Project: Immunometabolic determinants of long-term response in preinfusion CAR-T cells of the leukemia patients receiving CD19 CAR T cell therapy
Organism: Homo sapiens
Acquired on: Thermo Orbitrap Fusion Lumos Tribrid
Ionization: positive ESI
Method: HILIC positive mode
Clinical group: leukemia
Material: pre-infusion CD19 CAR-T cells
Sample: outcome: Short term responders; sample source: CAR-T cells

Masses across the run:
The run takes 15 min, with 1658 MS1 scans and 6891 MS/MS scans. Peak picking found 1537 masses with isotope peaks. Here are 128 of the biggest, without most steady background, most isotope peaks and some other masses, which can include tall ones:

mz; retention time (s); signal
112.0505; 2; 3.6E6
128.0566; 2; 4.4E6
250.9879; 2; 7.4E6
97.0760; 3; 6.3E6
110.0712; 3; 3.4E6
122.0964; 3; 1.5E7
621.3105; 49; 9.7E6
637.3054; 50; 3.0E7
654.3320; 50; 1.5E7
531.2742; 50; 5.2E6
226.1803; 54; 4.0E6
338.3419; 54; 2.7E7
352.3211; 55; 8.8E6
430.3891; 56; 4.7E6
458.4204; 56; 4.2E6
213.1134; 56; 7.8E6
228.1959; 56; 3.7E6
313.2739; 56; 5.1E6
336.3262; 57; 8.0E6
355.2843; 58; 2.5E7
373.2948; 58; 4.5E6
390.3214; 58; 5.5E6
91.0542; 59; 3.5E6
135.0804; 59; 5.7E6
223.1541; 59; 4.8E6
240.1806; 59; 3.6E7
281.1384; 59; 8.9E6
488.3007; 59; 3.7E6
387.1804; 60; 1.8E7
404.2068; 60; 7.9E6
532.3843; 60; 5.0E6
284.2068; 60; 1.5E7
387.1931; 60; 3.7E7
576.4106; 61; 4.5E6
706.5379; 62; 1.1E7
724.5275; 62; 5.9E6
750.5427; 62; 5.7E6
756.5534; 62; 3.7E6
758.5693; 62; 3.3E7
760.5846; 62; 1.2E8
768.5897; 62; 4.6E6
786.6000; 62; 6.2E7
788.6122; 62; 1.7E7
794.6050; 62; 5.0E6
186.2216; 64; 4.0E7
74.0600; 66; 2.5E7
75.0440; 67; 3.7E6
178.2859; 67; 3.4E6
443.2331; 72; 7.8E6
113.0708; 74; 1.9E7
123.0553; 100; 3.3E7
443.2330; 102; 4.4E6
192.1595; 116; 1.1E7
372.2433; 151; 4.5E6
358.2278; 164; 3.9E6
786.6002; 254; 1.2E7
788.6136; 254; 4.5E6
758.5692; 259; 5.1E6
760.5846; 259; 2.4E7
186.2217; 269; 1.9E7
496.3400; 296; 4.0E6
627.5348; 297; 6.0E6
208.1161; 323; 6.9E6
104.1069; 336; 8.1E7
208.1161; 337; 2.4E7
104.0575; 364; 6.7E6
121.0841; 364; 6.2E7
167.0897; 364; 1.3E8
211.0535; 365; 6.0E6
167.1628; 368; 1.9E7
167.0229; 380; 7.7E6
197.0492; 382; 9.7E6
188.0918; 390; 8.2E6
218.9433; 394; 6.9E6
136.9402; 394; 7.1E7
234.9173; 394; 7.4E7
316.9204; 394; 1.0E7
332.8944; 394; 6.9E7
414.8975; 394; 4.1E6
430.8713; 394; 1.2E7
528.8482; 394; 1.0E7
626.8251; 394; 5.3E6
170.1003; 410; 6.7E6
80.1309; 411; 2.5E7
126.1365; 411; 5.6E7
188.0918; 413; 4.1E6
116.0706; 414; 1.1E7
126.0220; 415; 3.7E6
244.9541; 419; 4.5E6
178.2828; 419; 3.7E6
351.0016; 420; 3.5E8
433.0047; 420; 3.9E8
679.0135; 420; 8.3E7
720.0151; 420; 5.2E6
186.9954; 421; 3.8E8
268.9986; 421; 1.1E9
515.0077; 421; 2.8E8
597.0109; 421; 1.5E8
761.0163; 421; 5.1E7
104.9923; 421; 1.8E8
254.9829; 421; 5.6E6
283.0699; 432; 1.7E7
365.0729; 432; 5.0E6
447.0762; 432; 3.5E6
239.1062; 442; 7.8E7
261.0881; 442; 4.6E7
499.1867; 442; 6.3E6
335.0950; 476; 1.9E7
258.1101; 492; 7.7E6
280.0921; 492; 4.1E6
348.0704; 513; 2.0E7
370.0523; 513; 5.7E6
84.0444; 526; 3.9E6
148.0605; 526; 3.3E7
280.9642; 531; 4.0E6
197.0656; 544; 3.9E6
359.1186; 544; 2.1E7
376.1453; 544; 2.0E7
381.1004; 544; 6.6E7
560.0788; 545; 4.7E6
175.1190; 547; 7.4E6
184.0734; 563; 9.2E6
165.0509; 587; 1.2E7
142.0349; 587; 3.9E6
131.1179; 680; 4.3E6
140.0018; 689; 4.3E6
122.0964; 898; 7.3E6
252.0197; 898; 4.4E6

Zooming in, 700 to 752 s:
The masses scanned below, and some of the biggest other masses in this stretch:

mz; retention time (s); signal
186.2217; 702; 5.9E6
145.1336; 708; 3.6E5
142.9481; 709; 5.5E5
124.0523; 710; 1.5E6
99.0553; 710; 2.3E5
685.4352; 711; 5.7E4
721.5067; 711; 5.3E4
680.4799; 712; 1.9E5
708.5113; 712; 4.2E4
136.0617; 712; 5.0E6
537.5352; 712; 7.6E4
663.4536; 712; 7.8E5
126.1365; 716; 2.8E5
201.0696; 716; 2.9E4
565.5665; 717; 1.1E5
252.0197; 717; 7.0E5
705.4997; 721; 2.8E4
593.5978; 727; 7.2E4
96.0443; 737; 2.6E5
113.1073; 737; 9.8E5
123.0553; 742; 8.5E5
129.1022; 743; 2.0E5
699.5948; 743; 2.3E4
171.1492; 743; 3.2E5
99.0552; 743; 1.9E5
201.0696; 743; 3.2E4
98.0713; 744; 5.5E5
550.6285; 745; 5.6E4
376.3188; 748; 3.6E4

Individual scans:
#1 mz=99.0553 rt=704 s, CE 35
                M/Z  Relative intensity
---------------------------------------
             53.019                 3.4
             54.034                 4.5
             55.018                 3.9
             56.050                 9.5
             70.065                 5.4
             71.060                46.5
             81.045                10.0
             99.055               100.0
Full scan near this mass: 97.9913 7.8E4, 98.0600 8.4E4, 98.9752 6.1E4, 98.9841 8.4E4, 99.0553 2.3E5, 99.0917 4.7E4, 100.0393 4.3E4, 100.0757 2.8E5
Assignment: Likely formula C4H6N2O ([M+H]+, ion C4H7N2O+). Estimated probability 0.97.
Peak formulas, by exact mass:
  54.034: C3H4N+ loss of CH3NO
  55.018: C3H3O+ loss of CH4N2
  56.050: C3H6N+ loss of HNCO
  71.060: C3H7N2+ loss of CO
  81.045: C4H5N2+ loss of H2O
  99.055: precursor

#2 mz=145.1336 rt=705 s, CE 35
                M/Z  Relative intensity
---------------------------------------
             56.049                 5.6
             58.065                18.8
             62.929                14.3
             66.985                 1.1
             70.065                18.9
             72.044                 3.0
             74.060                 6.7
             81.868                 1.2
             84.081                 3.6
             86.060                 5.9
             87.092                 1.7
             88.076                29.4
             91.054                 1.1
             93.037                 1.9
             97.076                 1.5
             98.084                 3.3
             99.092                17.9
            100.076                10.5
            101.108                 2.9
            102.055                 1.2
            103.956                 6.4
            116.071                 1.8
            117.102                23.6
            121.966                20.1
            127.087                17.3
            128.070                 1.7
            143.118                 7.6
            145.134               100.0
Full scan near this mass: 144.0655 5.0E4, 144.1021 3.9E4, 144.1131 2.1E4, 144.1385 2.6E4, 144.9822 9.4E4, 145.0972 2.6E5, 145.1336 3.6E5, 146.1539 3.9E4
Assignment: Likely formula C7H16N2O ([M+H]+, ion C7H17N2O+). Estimated probability 0.98.
Chance of each structure for C7H16N2O [M+H]+:
  0.39 2-(4-methylpiperazin-1-yl)ethanol, CN1CCN(CCO)CC1
  0.13 2-(1,4-diazepan-1-yl)ethanol, OCCN1CCCNCC1
  0.48 none of these
Peak formulas, by exact mass:
  56.049: C3H6N+ loss of C4H11NO
  58.065: C3H8N+ loss of C4H9NO
  70.065: C4H8N+ loss of C3H9NO
  72.044: C3H6NO+ loss of C4H11N
  74.060: C3H8NO+ loss of C4H9N
  84.081: C5H10N+ loss of C2H7NO
  86.060: C4H8NO+ loss of C3H9N
  87.092: C4H11N2+ loss of C3H6O
  88.076: C4H10NO+ loss of C3H7N
  97.076: C5H9N2+
  99.092: C5H11N2+ loss of C2H6O
  100.076: C5H10NO+ loss of C2H7N
  101.108: C5H13N2+ loss of C2H4O
  117.102: C5H13N2O+ loss of C2H4
  145.134: precursor

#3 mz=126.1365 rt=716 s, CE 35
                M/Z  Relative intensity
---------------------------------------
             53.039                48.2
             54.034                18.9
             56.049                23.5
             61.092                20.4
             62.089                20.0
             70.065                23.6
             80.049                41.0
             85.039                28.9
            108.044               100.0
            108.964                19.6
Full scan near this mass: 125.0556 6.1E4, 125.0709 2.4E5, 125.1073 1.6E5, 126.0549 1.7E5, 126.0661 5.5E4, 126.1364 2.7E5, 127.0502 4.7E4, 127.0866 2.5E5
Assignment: Formula: undetermined. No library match.

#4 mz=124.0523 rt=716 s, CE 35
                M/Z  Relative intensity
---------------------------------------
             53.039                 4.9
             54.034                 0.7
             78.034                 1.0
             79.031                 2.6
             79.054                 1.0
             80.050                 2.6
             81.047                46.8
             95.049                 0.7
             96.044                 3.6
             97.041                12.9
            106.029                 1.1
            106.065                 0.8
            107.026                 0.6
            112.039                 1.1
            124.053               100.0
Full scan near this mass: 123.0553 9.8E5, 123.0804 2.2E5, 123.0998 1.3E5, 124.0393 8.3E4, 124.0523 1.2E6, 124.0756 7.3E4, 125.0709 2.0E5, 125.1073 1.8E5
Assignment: Neutral losses: HCN to 97.041, HNCO to 81.047. Fragments with one fitting formula: 96.044 C5H6NO+, 80.050 C5H6N+, 53.039 C4H5+. Ranked ion formulas (unconfirmed): C3H11NO2P+, score 0.12. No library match.

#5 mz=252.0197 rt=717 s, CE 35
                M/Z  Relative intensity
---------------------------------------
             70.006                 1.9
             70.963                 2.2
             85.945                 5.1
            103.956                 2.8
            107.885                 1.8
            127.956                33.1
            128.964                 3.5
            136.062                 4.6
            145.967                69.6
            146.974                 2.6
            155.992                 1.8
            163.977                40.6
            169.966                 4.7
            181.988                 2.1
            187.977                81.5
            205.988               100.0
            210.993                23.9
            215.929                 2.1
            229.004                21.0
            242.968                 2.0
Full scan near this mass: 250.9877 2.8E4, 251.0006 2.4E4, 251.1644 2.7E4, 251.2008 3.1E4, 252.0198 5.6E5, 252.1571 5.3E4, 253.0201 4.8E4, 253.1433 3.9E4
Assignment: Reads as inorganic or metal-containing ion. Estimated probability 0.80.

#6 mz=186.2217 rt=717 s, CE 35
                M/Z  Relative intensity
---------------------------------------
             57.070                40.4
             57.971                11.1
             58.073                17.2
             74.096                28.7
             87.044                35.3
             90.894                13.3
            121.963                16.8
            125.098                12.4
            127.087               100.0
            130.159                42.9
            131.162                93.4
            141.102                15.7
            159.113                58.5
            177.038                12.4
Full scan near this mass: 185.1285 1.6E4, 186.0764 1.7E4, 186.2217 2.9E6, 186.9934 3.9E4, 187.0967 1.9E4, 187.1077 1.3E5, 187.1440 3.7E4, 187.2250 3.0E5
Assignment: Composition C12H28N+; not identified further. Some main peaks are unassigned, so the spectrum may be mixed.

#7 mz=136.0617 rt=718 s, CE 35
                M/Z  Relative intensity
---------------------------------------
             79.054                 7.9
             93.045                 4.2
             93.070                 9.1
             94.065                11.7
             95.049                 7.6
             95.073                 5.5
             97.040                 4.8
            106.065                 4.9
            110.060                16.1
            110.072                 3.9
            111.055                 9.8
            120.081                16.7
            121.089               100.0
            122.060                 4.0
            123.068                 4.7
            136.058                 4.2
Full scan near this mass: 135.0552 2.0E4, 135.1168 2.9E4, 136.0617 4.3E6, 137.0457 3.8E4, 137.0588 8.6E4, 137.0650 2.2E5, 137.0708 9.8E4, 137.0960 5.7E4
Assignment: Composition C5H6N5+; not identified further. A better scan would help confirm this. Some main peaks are unassigned, so the spectrum may be mixed.

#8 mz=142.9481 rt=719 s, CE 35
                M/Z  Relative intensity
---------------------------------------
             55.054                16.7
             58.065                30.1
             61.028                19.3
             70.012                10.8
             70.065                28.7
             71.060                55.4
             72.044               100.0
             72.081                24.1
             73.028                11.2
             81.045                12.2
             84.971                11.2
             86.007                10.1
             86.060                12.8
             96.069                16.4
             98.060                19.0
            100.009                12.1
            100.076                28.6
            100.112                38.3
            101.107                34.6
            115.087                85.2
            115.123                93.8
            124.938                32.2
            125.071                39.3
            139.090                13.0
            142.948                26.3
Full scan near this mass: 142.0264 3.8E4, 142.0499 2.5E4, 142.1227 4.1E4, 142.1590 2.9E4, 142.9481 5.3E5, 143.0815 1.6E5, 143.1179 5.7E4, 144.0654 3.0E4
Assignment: Neutral losses: H2O to 124.938. Formula: undetermined. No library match.

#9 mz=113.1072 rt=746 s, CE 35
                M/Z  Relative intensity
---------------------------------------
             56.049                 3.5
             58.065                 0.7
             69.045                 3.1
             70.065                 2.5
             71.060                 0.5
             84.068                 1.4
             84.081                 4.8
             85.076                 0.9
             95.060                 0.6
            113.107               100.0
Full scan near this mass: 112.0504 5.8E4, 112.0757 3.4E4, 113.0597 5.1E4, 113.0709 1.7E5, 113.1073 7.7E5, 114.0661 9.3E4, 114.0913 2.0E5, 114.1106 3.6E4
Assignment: Formula C6H12N2, ion [M+H]+. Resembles 1,4-Diazabicyclo[2.2.2]octane (C1CN2CCN1CC2) but not peak for peak; possibly an isomer.
Peak formulas, by exact mass:
  56.049: C3H6N+ loss of C3H7N
  58.065: C3H8N+ loss of C3H5N
  70.065: C4H8N+ loss of C2H5N
  84.081: C5H10N+ loss of CH3N
  113.107: precursor

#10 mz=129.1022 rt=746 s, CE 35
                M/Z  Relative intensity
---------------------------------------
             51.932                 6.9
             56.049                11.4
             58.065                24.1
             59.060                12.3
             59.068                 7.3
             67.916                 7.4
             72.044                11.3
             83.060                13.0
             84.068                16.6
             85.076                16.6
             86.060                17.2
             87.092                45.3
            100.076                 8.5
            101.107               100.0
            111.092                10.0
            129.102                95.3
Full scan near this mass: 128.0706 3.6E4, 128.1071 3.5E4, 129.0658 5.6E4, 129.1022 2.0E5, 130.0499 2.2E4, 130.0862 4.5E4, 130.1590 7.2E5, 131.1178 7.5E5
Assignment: Likely formula C6H12N2O ([M+H]+, ion C6H13N2O+). Estimated probability 0.96.
Chance of each structure for C6H12N2O [M+H]+:
  0.35 4-methylpiperazine-1-carbaldehyde, CN1CCN(C=O)CC1
  0.04 1-Acetylpiperazine, CC(=O)N1CCNCC1
  0.61 none of these
Peak formulas, by exact mass:
  56.049: C3H6N+ loss of C3H7NO
  58.065: C3H8N+ loss of C3H5NO
  59.060: C2H7N2+ loss of C4H6O
  72.044: C3H6NO+ loss of C3H7N
  83.060: C4H7N2+ loss of C2H6O
  85.076: C4H9N2+ loss of C2H4O
  86.060: C4H8NO+ loss of C2H5N
  87.092: C4H11N2+ loss of C2H2O
  100.076: C5H10NO+ loss of CH3N
  101.107: C5H13N2+ loss of CO
  111.092: C6H11N2+ loss of H2O
  129.102: precursor

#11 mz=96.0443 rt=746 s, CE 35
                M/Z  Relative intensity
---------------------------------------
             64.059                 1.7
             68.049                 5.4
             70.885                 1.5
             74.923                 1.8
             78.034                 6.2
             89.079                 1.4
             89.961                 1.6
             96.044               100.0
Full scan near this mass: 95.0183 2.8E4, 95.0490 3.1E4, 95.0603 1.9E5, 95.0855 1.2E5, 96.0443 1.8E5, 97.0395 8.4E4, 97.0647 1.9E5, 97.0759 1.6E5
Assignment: Composition C5H6NO+; not identified further. May be an in-source fragment. Estimated probability 1.00.
Peak formulas, by exact mass:
  68.049: C4H6N+ loss of CO
  78.034: C5H4N+ loss of H2O
  96.044: precursor

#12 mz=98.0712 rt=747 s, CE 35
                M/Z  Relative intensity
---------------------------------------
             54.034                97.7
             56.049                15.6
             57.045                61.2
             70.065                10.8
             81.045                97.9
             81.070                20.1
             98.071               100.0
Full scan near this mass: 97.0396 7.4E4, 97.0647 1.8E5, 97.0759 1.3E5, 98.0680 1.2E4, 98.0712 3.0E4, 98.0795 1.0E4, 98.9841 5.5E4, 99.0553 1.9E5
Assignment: Composition C4H8N3+; not identified further. Estimated probability 1.00.
Peak formulas, by exact mass:
  54.034: C3H4N+ loss of CH4N2
  56.049: C3H6N+ loss of CH2N2
  57.045: C2H5N2+ loss of C2H3N
  81.045: C4H5N2+ loss of NH3
  98.071: precursor

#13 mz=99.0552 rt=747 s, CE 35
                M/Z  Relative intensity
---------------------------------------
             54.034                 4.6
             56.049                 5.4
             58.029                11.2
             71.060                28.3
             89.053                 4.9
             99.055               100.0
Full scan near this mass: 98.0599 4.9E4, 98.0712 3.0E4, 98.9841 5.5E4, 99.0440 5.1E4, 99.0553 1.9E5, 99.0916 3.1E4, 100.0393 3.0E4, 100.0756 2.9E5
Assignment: Composition C4H7N2O+; not identified further. Estimated probability 1.00.
Peak formulas, by exact mass:
  54.034: C3H4N+ loss of CH3NO
  56.049: C3H6N+ loss of HNCO
  58.029: C2H4NO+ loss of C2H3N
  71.060: C3H7N2+ loss of CO
  99.055: precursor

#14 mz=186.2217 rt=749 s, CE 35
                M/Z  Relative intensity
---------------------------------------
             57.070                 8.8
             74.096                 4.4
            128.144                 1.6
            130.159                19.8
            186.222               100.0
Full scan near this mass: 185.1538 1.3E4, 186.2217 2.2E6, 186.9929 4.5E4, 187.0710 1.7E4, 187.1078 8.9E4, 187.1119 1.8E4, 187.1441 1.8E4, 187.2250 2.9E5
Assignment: Composition C12H28N+; not identified further. Estimated probability 1.00. Class: Organonitrogen compounds.
Peak formulas, by exact mass:
  57.070: C4H9+ loss of C8H19N
  74.096: C4H12N+ loss of C8H16
  128.144: C8H18N+ loss of C4H10
  130.159: C8H20N+ loss of C4H8
  186.222: precursor

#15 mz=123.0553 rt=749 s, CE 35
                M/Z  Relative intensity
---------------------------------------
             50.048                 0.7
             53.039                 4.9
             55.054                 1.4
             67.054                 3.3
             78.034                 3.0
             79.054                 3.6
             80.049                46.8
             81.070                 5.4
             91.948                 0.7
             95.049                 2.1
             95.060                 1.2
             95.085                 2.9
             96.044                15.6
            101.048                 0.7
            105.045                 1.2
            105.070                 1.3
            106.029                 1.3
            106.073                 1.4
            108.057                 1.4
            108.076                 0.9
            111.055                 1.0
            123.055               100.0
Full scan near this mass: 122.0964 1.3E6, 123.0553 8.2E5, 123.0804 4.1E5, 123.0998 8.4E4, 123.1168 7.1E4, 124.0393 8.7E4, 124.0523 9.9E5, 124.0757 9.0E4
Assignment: Formula C6H6N2O, ion [M+H]+. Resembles Nicotinamide (NC(=O)c1cccnc1) but not peak for peak; possibly an isomer. Alternative with the same formula: Isonicotinamide (NC(=O)c1ccncc1).
Peak formulas, by exact mass:
  53.039: C4H5+ loss of C2H2N2O
  78.034: C5H4N+ loss of CH3NO
  80.049: C5H6N+ loss of HNCO
  96.044: C5H6NO+ loss of HCN
  105.045: C6H5N2+ loss of H2O
  106.029: C6H4NO+ loss of NH3
  123.055: precursor

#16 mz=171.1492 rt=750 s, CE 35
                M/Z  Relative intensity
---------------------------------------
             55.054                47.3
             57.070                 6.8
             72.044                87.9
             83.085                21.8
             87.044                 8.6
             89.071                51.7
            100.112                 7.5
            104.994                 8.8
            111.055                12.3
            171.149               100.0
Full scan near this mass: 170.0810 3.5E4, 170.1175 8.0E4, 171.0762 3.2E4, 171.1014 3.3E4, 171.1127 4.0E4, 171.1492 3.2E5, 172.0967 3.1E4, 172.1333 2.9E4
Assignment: Likely formula C9H18N2O ([M+H]+, ion C9H19N2O+). Estimated probability 0.87.
Chance of each structure for C9H18N2O [M+H]+:
  0.15 3-Cyclohexyl-1,1-dimethylurea, CN(C)C(=O)NC1CCCCC1
  0.85 none of these
Peak formulas, by exact mass:
  55.054: C4H7+ loss of C5H12N2O
  57.070: C4H9+ loss of C5H10N2O
  72.044: C3H6NO+ loss of C6H13N
  83.085: C6H11+ loss of C3H8N2O
  89.071: C3H9N2O+ loss of C6H10
  100.112: C6H14N+ loss of C3H5NO
  171.149: precursor

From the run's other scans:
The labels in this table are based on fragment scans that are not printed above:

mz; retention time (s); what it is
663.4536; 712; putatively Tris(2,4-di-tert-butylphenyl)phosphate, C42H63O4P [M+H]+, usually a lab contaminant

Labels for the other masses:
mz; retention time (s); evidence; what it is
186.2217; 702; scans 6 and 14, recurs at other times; probably C12H28N+ (the spectrum may be mixed) (perhaps background, or a peak's tail)
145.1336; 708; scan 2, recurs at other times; probably C7H16N2O [M+H]+ (perhaps background, or a peak's tail)
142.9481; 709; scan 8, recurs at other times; not assigned (perhaps background, or a peak's tail)
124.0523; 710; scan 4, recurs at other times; not assigned (perhaps background, or a peak's tail)
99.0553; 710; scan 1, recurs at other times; probably C4H6N2O [M+H]+ (perhaps background, or a peak's tail)
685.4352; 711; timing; probably [M+Na]+ of the molecule that gives 663.4536 (putatively Tris(2,4-di-tert-butylphenyl)phosphate), usually a lab contaminant
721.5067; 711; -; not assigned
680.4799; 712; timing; probably [M+NH4]+ of the molecule that gives 663.4536 (putatively Tris(2,4-di-tert-butylphenyl)phosphate), usually a lab contaminant
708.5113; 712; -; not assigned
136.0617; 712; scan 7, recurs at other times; probably C5H6N5+ (the spectrum may be mixed) (perhaps background, or a peak's tail)
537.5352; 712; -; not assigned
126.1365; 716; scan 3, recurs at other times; not assigned (perhaps background, or a peak's tail)
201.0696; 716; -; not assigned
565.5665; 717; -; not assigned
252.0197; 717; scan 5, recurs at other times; probably an inorganic or metal-containing ion (perhaps background, or a peak's tail)
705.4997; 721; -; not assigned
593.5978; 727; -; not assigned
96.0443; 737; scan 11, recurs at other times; C5H6NO+ (perhaps background, or a peak's tail)
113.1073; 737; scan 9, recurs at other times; tentatively 1,4-Diazabicyclo[2.2.2]octane or an isomer, C6H12N2 [M+H]+, usually a lab contaminant (perhaps background, or a peak's tail)
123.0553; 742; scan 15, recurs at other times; tentatively Nicotinamide or an isomer, C6H6N2O [M+H]+ (perhaps background, or a peak's tail)
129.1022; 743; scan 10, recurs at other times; probably C6H12N2O [M+H]+ (perhaps background, or a peak's tail)
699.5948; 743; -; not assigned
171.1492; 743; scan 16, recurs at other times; probably C9H18N2O [M+H]+ (perhaps background, or a peak's tail)
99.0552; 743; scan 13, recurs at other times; C4H7N2O+ (perhaps background, or a peak's tail)
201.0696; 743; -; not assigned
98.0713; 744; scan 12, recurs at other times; C4H8N3+ (perhaps background, or a peak's tail)
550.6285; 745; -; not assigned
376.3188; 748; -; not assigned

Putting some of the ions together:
- At 712 s, 3 masses probably come from one molecule, putatively Tris(2,4-di-tert-butylphenyl)phosphate (C42H63O4P), usually a lab contaminant: 663.4536 [M+H]+, 685.4352 [M+Na]+ and 680.4799 [M+NH4]+.